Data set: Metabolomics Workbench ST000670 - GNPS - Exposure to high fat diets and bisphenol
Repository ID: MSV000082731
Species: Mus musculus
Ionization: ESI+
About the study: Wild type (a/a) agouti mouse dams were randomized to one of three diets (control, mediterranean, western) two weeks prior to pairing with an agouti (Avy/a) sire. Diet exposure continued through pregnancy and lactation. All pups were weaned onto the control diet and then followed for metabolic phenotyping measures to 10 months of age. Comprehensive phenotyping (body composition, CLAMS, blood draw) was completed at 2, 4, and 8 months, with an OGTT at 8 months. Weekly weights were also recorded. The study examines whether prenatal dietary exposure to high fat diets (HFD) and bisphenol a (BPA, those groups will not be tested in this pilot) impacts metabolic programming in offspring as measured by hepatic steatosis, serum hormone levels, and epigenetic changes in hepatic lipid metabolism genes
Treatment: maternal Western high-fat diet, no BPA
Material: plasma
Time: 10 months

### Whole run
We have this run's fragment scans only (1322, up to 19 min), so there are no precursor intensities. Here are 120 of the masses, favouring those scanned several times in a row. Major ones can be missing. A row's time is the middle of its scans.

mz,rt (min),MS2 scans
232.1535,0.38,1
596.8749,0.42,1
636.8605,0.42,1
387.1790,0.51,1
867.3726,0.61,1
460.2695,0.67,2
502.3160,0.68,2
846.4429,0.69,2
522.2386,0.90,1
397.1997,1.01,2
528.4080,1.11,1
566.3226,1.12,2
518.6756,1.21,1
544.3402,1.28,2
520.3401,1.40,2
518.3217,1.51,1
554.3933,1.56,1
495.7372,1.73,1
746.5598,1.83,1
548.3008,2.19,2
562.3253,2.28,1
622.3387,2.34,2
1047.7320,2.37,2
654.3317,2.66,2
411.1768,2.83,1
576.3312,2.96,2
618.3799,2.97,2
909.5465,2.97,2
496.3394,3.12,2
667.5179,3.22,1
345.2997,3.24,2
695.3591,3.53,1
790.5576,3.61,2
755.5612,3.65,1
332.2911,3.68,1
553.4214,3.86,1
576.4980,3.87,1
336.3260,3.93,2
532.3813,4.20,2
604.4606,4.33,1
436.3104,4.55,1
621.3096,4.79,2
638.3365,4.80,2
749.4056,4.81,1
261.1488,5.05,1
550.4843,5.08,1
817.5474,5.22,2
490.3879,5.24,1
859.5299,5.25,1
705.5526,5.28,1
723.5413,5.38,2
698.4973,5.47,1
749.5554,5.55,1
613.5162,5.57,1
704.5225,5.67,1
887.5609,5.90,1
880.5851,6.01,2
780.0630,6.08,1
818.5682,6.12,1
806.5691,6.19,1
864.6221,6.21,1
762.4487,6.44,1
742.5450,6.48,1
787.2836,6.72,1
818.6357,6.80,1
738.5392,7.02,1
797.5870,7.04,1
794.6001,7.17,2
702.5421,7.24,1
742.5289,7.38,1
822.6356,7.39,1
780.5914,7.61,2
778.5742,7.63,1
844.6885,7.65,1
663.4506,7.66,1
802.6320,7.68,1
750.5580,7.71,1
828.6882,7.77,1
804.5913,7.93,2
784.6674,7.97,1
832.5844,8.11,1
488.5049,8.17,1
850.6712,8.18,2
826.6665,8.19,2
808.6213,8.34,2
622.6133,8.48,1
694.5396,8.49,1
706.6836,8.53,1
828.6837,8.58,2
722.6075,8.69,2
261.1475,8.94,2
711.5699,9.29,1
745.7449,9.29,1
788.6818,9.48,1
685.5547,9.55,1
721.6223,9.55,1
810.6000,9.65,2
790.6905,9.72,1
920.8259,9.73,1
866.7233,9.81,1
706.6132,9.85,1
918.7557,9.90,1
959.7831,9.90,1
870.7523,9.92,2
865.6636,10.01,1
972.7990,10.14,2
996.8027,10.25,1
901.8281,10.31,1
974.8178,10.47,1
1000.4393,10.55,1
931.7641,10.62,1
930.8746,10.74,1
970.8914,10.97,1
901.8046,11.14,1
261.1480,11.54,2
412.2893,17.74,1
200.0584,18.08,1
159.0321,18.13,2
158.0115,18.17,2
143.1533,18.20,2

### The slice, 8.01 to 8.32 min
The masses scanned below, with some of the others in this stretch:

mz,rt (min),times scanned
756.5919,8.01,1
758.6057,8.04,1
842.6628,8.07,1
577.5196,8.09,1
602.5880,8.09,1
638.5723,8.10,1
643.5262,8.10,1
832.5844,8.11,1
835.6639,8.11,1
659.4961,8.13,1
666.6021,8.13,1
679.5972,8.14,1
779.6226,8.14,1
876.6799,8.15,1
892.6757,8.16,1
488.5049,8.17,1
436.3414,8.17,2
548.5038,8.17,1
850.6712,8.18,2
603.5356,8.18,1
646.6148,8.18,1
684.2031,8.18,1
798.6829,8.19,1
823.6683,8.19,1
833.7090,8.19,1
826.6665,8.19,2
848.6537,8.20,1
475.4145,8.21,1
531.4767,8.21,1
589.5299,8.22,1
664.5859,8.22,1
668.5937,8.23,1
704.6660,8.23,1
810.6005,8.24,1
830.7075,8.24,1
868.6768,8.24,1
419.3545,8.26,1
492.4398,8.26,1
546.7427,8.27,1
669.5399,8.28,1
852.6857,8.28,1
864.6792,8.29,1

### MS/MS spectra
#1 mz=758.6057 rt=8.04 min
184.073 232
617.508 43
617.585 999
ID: The ion is C43H85NO7P+. Class: Glycerophospholipids.
Peak assignments: 184.073: C5H15NO4P+; 617.585: C41H77O3+ loss of C2H8NO4P

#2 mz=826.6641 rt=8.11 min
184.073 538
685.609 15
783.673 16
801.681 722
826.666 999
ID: [M+H]+ of PC O-40:3, C48H92NO7P (rule-based lipid annotation). Only the total of carbons and double bonds is known.
Peak assignments: 184.073: C5H15NO4P+; 826.666: C48H93NO7P+ (precursor)

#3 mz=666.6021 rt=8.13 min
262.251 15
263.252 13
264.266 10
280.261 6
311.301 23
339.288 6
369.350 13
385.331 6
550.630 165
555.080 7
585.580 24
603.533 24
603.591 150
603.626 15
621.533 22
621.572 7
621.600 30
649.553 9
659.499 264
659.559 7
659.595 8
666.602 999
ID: Ion formula probably C41H80NO5+.
Peak assignments: 262.251: C18H32N+; 550.630: C38H80N+ loss of C3O5; 585.580: C37H77O4+ loss of C4H3NO; 603.533: C39H71O4+; 666.602: C41H80NO5+ (precursor)

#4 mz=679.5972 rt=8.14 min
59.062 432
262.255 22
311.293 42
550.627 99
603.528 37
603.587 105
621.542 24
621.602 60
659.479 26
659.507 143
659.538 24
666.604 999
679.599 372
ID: Reads as inorganic or metal-containing ion. A better scan would help confirm this.

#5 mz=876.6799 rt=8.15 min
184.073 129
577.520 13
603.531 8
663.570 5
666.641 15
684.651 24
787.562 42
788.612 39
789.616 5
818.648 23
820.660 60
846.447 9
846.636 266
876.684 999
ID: A weak lead: PC O-44:6, C52H94NO7P, [M+H]+. A better scan would help confirm this.
Peak assignments: 184.073: C5H15NO4P+; 577.520: C37H69O4+; 666.641: C42H84NO4+; 788.612: C51H83NO3P+; 820.660: C49H91NO6P+ loss of C3H4O; 846.636: C50H89NO7P+ loss of C2H6; 876.684: C52H95NO7P+ (precursor)

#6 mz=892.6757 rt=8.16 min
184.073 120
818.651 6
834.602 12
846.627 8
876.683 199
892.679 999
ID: Level 3: PC 44:5 | C52H94NO8P | [M+H]+.
Peak assignments: 184.073: C5H15NO4P+; 834.602: C48H85NO8P+ loss of C4H10; 892.679: C52H95NO8P+ (precursor)

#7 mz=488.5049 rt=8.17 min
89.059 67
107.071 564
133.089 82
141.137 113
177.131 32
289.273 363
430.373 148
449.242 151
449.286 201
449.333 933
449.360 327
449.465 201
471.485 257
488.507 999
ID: The ion is C30H66NO3+. A better scan would help confirm this.

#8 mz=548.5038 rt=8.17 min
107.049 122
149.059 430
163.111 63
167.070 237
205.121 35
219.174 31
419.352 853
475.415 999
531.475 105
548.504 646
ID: Likely Irganox 1076, CCCCCCCCCCCCCCCCCCOC(=O)CCc1cc(C(C)(C)C)c(O)c(C(C)(C)C)c1 or a close isomer (C35H62O3, [M+NH4]+). Class: Fatty Acyls.
Peak assignments: 107.049: C7H7O+; 149.059: C9H9O2+; 163.111: C11H15O+; 167.070: C9H11O3+; 419.352: C27H47O3+ loss of C8H19N; 475.415: C31H55O3+ loss of C4H11N; 531.475: C35H63O3+ loss of NH3; 548.504: C35H66NO3+ (precursor)

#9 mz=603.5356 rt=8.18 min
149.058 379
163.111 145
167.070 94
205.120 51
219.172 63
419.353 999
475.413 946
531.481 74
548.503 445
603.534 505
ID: Ion formula probably C39H71O4+. This ion alone may not settle the call.
Peak assignments: 149.058: C9H9O2+; 163.111: C11H15O+; 167.070: C9H11O3+; 419.353: C27H47O3+ loss of C12H24O; 475.413: C31H55O3+ loss of C8H16O; 603.534: C39H71O4+ (precursor)

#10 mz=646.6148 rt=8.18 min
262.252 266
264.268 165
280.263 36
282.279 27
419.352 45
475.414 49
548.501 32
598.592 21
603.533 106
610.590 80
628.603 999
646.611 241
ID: The ion is C42H80NO3+. Class: Sphingolipids.
Peak assignments: 262.252: C18H32N+; 264.268: C18H34N+; 419.352: C27H47O3+; 475.414: C31H55O3+ loss of C11H25N; 610.590: C42H76NO+ loss of 2 H2O; 628.603: C42H78NO2+ loss of H2O; 646.611: C42H80NO3+ (precursor)

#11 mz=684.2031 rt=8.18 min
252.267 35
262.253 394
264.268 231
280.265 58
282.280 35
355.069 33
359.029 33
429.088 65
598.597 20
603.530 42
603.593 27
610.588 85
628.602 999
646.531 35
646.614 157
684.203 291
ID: Reads as siloxane background ion. A better scan would help confirm this.

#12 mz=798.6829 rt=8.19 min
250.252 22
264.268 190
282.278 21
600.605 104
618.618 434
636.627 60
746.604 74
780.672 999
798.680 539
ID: The ion is C47H92NO8+. Class: Sphingolipids.
Peak assignments: 264.268: C18H34N+; 600.605: C41H78NO+ loss of C6H14O7; 618.618: C41H80NO2+ loss of C6H12O6; 636.627: C41H82NO3+ loss of C6H10O5; 780.672: C47H90NO7+ loss of H2O; 798.680: C47H92NO8+ (precursor)

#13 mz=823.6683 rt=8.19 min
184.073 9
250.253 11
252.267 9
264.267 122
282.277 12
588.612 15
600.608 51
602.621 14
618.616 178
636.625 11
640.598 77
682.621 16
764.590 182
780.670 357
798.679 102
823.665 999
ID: The ion is C46H93N2NaO6P+. A better scan would help confirm this.
Peak assignments: 764.590: C43H84NNaO6P+ loss of C3H9N; 823.665: C46H93N2NaO6P+ (precursor)

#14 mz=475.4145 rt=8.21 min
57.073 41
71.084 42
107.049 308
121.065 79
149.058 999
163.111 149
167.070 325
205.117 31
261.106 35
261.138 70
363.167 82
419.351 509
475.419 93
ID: [M+H]+ of C31H54O3; a weak lead is octadecyl 3-(3-tert-butyl-4-hydroxyphenyl)propanoate, CCCCCCCCCCCCCCCCCCOC(=O)CCc1ccc(O)c(C(C)(C)C)c1 or something close to it. Class: Fatty Acyls.
Peak assignments: 107.049: C7H7O+; 121.065: C8H9O+; 149.058: C9H9O2+; 163.111: C11H15O+; 167.070: C9H11O3+; 419.351: C27H47O3+ loss of C4H8; 475.419: C31H55O3+ (precursor)

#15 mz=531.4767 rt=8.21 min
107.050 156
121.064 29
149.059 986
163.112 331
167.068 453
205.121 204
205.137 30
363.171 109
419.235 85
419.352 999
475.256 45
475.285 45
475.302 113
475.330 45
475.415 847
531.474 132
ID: Comes out with scan 8, and together they fit one molecule, C35H62O3, as [M+NH4]+ there and [M+H]+ here. Likely Irganox 1076, CCCCCCCCCCCCCCCCCCOC(=O)CCc1cc(C(C)(C)C)c(O)c(C(C)(C)C)c1 or a close isomer (C35H62O3, [M+H]+). Class: Fatty Acyls.
Peak assignments: 107.050: C7H7O+; 149.059: C9H9O2+; 163.112: C11H15O+; 205.121: C13H17O2+; 419.352: C27H47O3+ loss of C8H16; 475.415: C31H55O3+ loss of C4H8; 531.474: C35H63O3+ (precursor)

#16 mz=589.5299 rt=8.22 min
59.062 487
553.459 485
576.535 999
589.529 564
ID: The ion is C37H69N2O3+. This ion alone may not settle the call. Much of the strong signal is not assigned to this ion.

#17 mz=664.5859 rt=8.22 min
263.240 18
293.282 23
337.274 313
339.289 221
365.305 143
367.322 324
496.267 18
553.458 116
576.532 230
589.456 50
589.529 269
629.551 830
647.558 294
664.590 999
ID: The ion is C41H78NO5+.
Peak assignments: 337.274: C21H37O3+; 339.289: C21H39O3+; 365.305: C23H41O3+; 367.322: C23H43O3+; 576.532: C37H70NO3+ loss of C4H8O2; 629.551: C41H73O4+ loss of H2O + NH3; 647.558: C41H75O5+ loss of NH3; 664.590: C41H78NO5+ (precursor)

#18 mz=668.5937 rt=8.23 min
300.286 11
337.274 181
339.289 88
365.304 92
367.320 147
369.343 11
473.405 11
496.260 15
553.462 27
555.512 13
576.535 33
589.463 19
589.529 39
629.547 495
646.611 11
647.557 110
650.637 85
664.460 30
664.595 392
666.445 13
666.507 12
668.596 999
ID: The ion is C42H79NNaO3+. A better scan would help confirm this.

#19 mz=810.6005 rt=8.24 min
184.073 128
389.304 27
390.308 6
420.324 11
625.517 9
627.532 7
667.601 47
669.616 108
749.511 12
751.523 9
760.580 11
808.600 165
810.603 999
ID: Ion formula probably C46H85NO8P+.
Peak assignments: 184.073: C5H15NO4P+; 389.304: C25H41O3+; 627.532: C41H71O4+ loss of C5H14NO4P; 667.601: C45H79O3+ loss of CH6NO5P; 669.616: C45H81O3+ loss of CH4NO5P; 751.523: C43H76O8P+ loss of C3H9N; 760.580: C42H83NO8P+ loss of C4H2

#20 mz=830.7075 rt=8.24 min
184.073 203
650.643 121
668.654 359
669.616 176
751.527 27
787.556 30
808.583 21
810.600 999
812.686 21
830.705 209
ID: Ion formula probably C48H96NO9+.

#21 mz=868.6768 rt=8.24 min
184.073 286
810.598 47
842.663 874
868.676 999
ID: Ion formula probably C50H95NO8P+. This ion alone may not settle the call.
Peak assignments: 184.073: C5H15NO4P+; 810.598: C46H85NO8P+ loss of C4H10; 842.663: C48H93NO8P+ loss of C2H2; 868.676: C50H95NO8P+ (precursor)

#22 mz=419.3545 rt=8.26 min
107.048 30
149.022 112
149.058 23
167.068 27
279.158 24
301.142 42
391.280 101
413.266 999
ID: Ion formula probably C27H47O3+. A better scan would help confirm this. Much of the strong signal is not assigned to this ion.

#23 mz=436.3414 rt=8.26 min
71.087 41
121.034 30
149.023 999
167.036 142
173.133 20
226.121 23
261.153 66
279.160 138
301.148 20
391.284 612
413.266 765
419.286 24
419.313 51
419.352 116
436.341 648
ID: C26H46NO4+; most likely C26H42O4 as [M+NH4]+. No structure assigned. A better scan would help confirm this.
Peak assignments: 149.023: C8H5O3+; 279.160: C16H23O4+ loss of C10H23N; 391.284: C24H39O4+ loss of C2H7N; 419.313: C26H43O4+ loss of NH3; 436.341: C26H46NO4+ (precursor)

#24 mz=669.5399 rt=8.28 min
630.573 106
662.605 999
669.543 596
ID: Ion formula probably C41H74NaO5+. This ion alone may not settle the call. Much of the strong signal is not assigned to this ion.

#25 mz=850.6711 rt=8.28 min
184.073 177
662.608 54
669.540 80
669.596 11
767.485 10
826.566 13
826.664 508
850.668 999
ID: Ion formula probably C50H93NO7P+.

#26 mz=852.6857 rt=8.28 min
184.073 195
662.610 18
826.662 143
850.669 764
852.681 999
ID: Ion formula probably C50H95NO7P+. A better scan would help confirm this.

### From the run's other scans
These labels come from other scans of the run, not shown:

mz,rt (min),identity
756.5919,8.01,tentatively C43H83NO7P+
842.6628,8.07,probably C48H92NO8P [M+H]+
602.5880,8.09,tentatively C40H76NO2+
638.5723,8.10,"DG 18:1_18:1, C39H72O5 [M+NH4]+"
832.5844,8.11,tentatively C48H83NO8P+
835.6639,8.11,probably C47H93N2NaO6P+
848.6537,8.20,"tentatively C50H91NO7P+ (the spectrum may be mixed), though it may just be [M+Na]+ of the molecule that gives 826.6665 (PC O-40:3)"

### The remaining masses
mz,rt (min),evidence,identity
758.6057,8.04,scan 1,C43H85NO7P+
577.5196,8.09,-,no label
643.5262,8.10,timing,probably [M+Na]+ of the molecule that gives 638.5723 (DG 18:1_18:1)
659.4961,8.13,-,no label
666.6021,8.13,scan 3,tentatively C41H80NO5+
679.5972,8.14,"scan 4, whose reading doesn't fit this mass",no label
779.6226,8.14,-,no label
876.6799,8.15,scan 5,"tentatively PC O-44:6, C52H94NO7P [M+H]+"
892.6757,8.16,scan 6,"PC 44:5, C52H94NO8P [M+H]+"
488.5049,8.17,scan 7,probably C30H66NO3+
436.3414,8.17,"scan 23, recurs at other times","probably C26H42O4 [M+NH4]+ (perhaps background, or a peak's tail)"
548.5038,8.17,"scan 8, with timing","probably [M+NH4]+ of the molecule that gives 531.4767 (likely Irganox 1076 or an isomer), usually a lab contaminant"
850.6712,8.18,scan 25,tentatively C50H93NO7P+
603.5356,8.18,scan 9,tentatively C39H71O4+
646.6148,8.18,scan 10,C42H80NO3+
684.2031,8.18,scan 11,probably a siloxane background ion
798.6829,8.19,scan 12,C47H92NO8+
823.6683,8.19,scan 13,probably C46H93N2NaO6P+
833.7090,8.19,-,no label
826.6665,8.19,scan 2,"PC O-40:3, C48H92NO7P [M+H]+"
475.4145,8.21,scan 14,"tentatively octadecyl 3-(3-tert-butyl-4-hydroxyphenyl)propanoate or an isomer, C31H54O3 [M+H]+, usually a lab contaminant"
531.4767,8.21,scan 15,"likely Irganox 1076 or an isomer, C35H62O3 [M+H]+, usually a lab contaminant"
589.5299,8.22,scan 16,probably C37H69N2O3+ (the spectrum may be mixed)
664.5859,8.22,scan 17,C41H78NO5+
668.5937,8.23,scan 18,probably C42H79NNaO3+
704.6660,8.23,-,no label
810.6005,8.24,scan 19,tentatively C46H85NO8P+
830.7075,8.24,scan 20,tentatively C48H96NO9+
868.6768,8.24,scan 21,tentatively C50H95NO8P+
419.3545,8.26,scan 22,tentatively C27H47O3+ (the spectrum may be mixed)
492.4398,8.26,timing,"probably [M+NH4]+ of the molecule that gives 475.4145 (C31H54O3), usually a lab contaminant"
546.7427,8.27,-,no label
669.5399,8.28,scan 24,tentatively C41H74NaO5+ (the spectrum may be mixed)
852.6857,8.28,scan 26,tentatively C50H95NO7P+
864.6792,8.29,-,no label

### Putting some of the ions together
- At 8.10 min, 2 masses probably come from one molecule, DG 18:1_18:1 (C39H72O5): 638.5723 [M+NH4]+ and 643.5262 [M+Na]+.
- At 8.21 min, 2 masses probably come from one molecule, tentatively octadecyl 3-(3-tert-butyl-4-hydroxyphenyl)propanoate or an isomer (C31H54O3), usually a lab contaminant: 475.4145 [M+H]+ and 492.4398 [M+NH4]+.
- At 8.21 min, 2 masses probably come from one molecule, likely Irganox 1076 or an isomer (C35H62O3), usually a lab contaminant: 531.4767 [M+H]+ and 548.5038 [M+NH4]+.